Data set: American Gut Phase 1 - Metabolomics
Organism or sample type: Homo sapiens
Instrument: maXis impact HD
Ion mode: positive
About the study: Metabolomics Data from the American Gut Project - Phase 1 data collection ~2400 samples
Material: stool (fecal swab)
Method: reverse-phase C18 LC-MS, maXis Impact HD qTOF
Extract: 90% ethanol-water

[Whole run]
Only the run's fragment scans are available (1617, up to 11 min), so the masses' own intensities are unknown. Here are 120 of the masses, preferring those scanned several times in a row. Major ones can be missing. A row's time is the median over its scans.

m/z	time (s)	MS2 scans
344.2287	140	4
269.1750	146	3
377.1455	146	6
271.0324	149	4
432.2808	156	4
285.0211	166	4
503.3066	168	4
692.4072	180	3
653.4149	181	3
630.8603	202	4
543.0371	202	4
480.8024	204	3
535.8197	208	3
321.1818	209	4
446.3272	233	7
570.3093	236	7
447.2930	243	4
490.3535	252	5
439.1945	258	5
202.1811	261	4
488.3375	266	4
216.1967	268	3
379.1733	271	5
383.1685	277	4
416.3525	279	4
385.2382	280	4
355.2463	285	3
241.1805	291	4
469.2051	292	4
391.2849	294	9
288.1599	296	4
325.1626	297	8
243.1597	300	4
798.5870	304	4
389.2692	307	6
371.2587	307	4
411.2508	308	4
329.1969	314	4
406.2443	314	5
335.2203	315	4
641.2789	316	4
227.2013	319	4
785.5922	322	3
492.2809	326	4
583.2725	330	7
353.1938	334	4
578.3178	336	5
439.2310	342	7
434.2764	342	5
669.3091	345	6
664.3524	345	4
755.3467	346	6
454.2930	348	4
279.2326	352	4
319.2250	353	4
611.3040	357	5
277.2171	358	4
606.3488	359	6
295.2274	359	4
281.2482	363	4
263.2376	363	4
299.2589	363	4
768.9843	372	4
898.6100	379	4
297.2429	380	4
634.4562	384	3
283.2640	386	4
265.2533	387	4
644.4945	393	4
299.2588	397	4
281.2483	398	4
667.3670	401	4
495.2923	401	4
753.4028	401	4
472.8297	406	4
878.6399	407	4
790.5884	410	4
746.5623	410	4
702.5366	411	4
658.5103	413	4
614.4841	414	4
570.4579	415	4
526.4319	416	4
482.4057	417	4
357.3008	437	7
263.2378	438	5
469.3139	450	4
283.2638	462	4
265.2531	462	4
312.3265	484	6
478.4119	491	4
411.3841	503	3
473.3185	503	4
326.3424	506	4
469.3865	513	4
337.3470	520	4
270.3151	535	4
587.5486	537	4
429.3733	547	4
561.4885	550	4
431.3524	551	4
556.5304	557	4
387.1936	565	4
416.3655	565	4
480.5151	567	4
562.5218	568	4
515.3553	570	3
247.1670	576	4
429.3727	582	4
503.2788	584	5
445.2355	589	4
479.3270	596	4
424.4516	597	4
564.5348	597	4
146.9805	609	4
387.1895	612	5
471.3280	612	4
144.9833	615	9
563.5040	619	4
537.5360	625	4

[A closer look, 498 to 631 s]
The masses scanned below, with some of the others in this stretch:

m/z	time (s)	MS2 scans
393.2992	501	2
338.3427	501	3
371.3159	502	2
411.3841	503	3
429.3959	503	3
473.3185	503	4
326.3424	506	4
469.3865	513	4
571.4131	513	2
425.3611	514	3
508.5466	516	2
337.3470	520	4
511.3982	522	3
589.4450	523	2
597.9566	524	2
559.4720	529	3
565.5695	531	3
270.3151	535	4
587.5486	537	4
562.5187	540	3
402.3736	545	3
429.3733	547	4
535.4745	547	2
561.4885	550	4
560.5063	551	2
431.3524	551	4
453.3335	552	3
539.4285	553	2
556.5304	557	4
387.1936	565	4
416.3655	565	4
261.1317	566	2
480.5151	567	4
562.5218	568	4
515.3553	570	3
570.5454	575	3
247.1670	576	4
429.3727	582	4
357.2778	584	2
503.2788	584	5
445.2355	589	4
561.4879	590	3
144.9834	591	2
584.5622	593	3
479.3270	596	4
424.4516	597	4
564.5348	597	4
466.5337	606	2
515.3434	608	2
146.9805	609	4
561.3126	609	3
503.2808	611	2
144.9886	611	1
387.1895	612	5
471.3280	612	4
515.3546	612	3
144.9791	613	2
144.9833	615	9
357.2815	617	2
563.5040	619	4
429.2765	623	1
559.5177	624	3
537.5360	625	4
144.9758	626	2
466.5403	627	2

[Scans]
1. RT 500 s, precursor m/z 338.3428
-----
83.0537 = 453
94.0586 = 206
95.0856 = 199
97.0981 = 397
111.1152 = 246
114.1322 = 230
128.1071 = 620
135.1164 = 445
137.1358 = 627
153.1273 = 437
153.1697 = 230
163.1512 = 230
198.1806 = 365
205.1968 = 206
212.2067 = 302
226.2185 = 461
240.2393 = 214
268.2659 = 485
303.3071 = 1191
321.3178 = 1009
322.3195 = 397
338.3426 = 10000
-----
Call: Probably FA 22:1 amide, C22H43NO, as [M+H]+.

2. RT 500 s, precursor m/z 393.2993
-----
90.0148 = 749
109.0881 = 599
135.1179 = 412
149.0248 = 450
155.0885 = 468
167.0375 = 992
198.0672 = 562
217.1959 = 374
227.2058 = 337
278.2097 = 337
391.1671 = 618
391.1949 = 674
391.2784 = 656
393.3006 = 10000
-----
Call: Best ion formula, uncertain: C24H41O4+. A better scan would help confirm this.

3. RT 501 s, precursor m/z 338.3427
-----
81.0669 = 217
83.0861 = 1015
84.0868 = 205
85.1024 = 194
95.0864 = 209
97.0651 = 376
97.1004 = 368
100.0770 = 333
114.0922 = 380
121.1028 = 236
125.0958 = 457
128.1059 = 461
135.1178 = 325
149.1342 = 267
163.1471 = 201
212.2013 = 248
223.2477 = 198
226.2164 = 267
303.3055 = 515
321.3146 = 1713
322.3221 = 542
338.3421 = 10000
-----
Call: Composition C22H44NO+; not identified further.

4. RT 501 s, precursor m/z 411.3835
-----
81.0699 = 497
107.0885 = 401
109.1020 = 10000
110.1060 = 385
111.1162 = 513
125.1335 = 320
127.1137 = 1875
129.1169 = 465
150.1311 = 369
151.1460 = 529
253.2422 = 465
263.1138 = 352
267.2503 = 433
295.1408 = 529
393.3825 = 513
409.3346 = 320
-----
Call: Composition C26H51O3+; not identified further. A better scan would help confirm this. Confidence 0.96.
Peaks: m/z 81.0699 C6H9+; m/z 109.1020 C8H13+

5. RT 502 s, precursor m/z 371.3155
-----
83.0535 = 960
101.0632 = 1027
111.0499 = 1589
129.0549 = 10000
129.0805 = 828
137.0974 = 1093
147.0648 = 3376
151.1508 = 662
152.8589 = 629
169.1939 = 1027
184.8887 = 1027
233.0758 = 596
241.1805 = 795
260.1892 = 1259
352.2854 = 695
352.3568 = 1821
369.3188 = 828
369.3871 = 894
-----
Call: Composition C22H43O4+; not identified further.

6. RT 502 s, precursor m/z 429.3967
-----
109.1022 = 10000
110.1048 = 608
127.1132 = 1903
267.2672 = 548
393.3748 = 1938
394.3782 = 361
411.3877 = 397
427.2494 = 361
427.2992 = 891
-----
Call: Composition C26H53O4+; not identified further. A better scan would help confirm this. Confidence 0.91.
Peaks: m/z 109.1022 C8H13+; m/z 127.1132 C8H15O+; m/z 393.3748 C26H49O2+ (loss of 2 H2O)

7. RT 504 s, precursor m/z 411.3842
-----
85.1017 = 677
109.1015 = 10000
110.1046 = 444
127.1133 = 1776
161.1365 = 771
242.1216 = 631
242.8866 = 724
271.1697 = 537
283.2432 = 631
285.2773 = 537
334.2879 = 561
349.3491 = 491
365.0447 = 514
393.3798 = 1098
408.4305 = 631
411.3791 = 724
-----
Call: Composition C26H51O3+; not identified further. A better scan would help confirm this. Confidence 0.96.
Peaks: m/z 85.1017 C6H13+; m/z 109.1015 C8H13+; m/z 127.1133 C8H15O+; m/z 349.3491 C24H45O+ (loss of C2H6O2)

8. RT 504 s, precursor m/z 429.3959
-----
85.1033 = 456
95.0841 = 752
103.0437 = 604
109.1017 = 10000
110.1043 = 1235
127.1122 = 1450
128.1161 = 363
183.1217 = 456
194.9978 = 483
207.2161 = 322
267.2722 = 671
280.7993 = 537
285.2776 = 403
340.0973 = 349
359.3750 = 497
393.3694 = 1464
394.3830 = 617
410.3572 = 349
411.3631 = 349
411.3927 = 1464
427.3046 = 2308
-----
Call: Composition C26H53O4+; not identified further. A better scan would help confirm this. Confidence 0.91.
Peaks: m/z 109.1017 C8H13+; m/z 127.1122 C8H15O+

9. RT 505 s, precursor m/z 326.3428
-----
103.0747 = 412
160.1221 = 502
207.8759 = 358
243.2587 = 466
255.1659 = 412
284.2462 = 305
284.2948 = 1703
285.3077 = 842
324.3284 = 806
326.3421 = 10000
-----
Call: Best ion formula, uncertain: C21H44NO+. A better scan would help confirm this.

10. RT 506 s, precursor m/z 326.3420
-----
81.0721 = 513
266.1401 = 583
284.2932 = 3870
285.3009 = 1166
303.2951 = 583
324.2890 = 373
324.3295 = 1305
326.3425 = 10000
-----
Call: Composition C21H44NO+; not identified further. A better scan would help confirm this.

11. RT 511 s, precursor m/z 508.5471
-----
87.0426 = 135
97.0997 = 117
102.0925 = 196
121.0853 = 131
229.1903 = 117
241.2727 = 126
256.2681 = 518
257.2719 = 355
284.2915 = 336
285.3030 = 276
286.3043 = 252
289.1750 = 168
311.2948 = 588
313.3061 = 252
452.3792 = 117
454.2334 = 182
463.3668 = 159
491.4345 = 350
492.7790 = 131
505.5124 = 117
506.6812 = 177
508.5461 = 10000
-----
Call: Best ion formula, uncertain: C34H70NO+. A better scan would help confirm this.

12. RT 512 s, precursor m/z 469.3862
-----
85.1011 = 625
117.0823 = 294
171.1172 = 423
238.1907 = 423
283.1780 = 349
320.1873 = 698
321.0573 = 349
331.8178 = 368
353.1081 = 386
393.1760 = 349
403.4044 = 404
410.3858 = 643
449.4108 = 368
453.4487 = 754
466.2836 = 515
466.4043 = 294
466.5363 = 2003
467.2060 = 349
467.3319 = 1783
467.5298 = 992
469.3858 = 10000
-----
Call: Fragments with one fitting formula: 171.1172 C13H15+, 85.1011 C6H13+.

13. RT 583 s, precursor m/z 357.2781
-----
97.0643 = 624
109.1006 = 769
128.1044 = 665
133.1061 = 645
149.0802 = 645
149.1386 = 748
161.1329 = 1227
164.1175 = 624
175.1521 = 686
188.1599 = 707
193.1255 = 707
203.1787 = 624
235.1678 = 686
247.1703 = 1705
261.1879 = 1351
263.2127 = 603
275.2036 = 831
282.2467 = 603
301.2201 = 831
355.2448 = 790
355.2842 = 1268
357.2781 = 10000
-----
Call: Precursor loses C2H5NO2 to 282.2467. Fragments with one fitting formula: 161.1329 C12H17+.

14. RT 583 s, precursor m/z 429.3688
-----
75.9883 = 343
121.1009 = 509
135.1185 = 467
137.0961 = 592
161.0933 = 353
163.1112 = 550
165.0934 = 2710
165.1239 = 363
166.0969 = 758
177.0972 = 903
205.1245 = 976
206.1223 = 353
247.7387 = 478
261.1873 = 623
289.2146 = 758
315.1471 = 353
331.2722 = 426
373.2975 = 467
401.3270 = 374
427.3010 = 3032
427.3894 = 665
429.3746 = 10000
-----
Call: Fragments with one fitting formula: 165.1239 C6H17N2O3+, 161.0933 C6H13N2O3+, 135.1185 C10H15+.

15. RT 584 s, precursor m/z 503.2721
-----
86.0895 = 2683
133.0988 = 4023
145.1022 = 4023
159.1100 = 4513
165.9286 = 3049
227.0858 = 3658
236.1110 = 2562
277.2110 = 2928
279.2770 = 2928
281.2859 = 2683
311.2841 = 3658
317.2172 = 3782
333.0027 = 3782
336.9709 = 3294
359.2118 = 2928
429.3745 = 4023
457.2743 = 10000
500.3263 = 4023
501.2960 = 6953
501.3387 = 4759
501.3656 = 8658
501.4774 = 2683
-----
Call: Fragments with one fitting formula: 145.1022 C11H13+.

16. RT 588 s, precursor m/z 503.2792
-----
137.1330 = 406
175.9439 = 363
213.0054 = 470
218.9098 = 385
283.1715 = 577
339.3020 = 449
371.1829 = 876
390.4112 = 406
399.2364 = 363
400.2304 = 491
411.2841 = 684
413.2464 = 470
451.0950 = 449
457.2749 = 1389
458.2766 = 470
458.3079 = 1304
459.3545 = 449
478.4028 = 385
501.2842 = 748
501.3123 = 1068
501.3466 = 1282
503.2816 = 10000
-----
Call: Precursor loses CH2O2 to 457.2749. Fragments with one fitting formula: 137.1330 C10H17+.

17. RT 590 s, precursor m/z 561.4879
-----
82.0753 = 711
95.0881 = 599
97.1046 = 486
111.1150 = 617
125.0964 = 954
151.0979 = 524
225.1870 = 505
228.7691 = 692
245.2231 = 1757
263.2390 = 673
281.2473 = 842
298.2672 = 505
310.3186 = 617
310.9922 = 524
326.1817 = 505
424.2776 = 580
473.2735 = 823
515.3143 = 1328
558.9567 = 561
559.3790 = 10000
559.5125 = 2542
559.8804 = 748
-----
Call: Best ion formula, uncertain: C36H65O4+.

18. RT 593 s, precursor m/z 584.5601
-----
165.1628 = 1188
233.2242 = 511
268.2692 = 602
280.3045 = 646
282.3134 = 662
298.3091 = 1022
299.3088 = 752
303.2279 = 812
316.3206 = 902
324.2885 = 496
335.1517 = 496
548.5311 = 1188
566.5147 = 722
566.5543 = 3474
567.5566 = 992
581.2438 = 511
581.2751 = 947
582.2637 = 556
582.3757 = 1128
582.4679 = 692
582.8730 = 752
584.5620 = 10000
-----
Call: Best ion formula, uncertain: C36H74NO4+.

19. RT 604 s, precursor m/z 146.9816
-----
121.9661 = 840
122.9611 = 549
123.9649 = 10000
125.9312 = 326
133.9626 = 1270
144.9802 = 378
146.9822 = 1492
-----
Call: Reads as inorganic or metal-containing ion. Confidence 0.80.

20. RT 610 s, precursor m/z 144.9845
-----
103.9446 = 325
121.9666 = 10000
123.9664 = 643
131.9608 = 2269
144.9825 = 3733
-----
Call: Reads as inorganic or metal-containing ion. A better scan would help confirm this. Confidence 0.77.

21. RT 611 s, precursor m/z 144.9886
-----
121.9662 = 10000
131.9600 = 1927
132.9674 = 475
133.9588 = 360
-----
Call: Reads as inorganic or metal-containing ion. Confidence 0.80.

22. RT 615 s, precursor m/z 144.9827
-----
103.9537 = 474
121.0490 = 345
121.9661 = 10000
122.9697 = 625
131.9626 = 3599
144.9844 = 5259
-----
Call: Reads as inorganic or metal-containing ion. Confidence 0.80.

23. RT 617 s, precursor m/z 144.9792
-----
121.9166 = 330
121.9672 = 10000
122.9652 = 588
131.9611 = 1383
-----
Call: Reads as inorganic or metal-containing ion. Confidence 0.80.

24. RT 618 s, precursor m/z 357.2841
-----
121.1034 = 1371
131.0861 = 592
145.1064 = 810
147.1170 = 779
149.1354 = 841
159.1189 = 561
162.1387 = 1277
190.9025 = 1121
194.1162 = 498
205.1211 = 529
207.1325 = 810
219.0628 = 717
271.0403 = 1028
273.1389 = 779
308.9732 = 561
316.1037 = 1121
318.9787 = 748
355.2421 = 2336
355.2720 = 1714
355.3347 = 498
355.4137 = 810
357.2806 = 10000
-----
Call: Fragments with one fitting formula: 147.1170 C11H15+, 131.0861 C10H11+.

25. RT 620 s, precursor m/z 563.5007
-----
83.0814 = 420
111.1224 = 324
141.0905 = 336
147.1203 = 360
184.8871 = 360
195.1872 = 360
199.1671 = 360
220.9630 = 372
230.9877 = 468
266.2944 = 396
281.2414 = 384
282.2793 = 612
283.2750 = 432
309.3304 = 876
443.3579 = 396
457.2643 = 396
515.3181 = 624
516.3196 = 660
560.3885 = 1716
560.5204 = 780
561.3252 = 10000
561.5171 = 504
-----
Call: Best ion formula, uncertain: C36H67O4+. A better scan would help confirm this. Much of the strong signal is not assigned to this ion.

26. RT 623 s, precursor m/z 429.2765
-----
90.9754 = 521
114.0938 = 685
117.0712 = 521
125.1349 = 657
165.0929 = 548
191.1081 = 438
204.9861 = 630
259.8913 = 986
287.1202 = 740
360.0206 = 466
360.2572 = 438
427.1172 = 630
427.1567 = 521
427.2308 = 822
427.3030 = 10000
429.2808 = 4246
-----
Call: Fragments with one fitting formula: 165.0929 C10H13O2+, 117.0712 C9H9+.

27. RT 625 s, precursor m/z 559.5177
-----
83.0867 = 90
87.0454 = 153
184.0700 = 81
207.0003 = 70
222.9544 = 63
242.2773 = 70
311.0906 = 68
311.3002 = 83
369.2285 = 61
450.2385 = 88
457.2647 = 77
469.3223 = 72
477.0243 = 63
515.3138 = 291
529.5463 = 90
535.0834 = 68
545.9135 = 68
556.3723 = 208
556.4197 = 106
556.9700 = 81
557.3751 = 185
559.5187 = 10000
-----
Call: Best ion formula, uncertain: C34H68N2NaO2+. Another ion of the same compound would help confirm this.

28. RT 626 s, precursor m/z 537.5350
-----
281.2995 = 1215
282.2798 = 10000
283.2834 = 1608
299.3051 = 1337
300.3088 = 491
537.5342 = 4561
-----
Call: Tentatively N-[2-(hexadecanoylamino)ethyl]hexadecanamide, CCCCCCCCCCCCCCCC(=O)NCCNC(=O)CCCCCCCCCCCCCCC or a related isomer (C34H68N2O2, [M+H]+). A better scan would help confirm this. Confidence 0.63.
Peaks: m/z 282.2798 C18H36NO+; m/z 537.5342 C34H69N2O2+ (precursor)

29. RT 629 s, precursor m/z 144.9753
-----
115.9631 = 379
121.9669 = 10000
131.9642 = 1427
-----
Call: Reads as inorganic or metal-containing ion. Confidence 0.80.

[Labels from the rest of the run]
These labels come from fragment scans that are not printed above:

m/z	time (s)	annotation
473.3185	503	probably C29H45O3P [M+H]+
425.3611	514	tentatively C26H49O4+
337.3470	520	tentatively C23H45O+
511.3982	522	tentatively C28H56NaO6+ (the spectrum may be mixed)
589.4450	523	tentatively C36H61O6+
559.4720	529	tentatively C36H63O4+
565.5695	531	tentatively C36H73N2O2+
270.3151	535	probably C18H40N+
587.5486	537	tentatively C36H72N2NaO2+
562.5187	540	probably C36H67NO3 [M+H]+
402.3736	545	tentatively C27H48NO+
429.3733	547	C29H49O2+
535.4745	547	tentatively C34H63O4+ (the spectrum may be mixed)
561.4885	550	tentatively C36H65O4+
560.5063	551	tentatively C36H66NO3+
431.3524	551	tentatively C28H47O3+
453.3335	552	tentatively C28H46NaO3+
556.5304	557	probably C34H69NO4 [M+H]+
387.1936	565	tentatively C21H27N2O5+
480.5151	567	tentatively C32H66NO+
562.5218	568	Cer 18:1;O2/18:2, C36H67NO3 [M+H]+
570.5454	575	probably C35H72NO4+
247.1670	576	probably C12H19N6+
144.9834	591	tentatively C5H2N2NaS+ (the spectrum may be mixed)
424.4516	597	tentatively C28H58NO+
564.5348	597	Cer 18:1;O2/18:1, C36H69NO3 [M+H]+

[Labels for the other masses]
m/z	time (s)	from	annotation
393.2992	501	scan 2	tentatively C24H41O4+
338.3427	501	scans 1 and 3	likely FA 22:1 amide, C22H43NO [M+H]+, usually a lab contaminant
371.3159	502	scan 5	probably C22H43O4+
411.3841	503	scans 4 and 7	probably C26H51O3+
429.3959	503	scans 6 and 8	probably C26H53O4+
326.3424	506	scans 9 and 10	tentatively C21H44NO+
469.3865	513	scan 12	not assigned
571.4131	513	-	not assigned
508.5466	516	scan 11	tentatively C34H70NO+
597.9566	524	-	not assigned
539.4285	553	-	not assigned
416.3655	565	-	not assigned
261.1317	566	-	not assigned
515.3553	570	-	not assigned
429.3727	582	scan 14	not assigned
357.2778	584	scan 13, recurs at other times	not assigned (perhaps background, or a peak's tail)
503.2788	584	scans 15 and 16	not assigned
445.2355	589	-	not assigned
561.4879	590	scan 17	tentatively C36H65O4+
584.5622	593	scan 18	tentatively C36H74NO4+
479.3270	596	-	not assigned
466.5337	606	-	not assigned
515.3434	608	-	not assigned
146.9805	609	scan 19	probably an inorganic or metal-containing ion
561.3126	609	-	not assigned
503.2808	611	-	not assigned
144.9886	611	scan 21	probably an inorganic or metal-containing ion
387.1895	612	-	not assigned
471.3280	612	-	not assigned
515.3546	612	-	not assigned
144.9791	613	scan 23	probably an inorganic or metal-containing ion
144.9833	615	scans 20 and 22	probably an inorganic or metal-containing ion
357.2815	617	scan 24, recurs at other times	not assigned (perhaps background, or a peak's tail)
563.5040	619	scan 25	tentatively C36H67O4+ (the spectrum may be mixed)
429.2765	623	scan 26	not assigned
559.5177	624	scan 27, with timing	probably [M+Na]+ of the molecule that gives 537.5360 (tentatively N-[2-(hexadecanoylamino)ethyl]hexadecanamide or an isomer), usually a lab contaminant
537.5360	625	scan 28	tentatively N-[2-(hexadecanoylamino)ethyl]hexadecanamide or an isomer, C34H68N2O2 [M+H]+, usually a lab contaminant
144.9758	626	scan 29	probably an inorganic or metal-containing ion
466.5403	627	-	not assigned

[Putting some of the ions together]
- At 625 s, 2 masses probably come from one molecule, tentatively N-[2-(hexadecanoylamino)ethyl]hexadecanamide or an isomer (C34H68N2O2), usually a lab contaminant: 537.5360 [M+H]+ and 559.5177 [M+Na]+.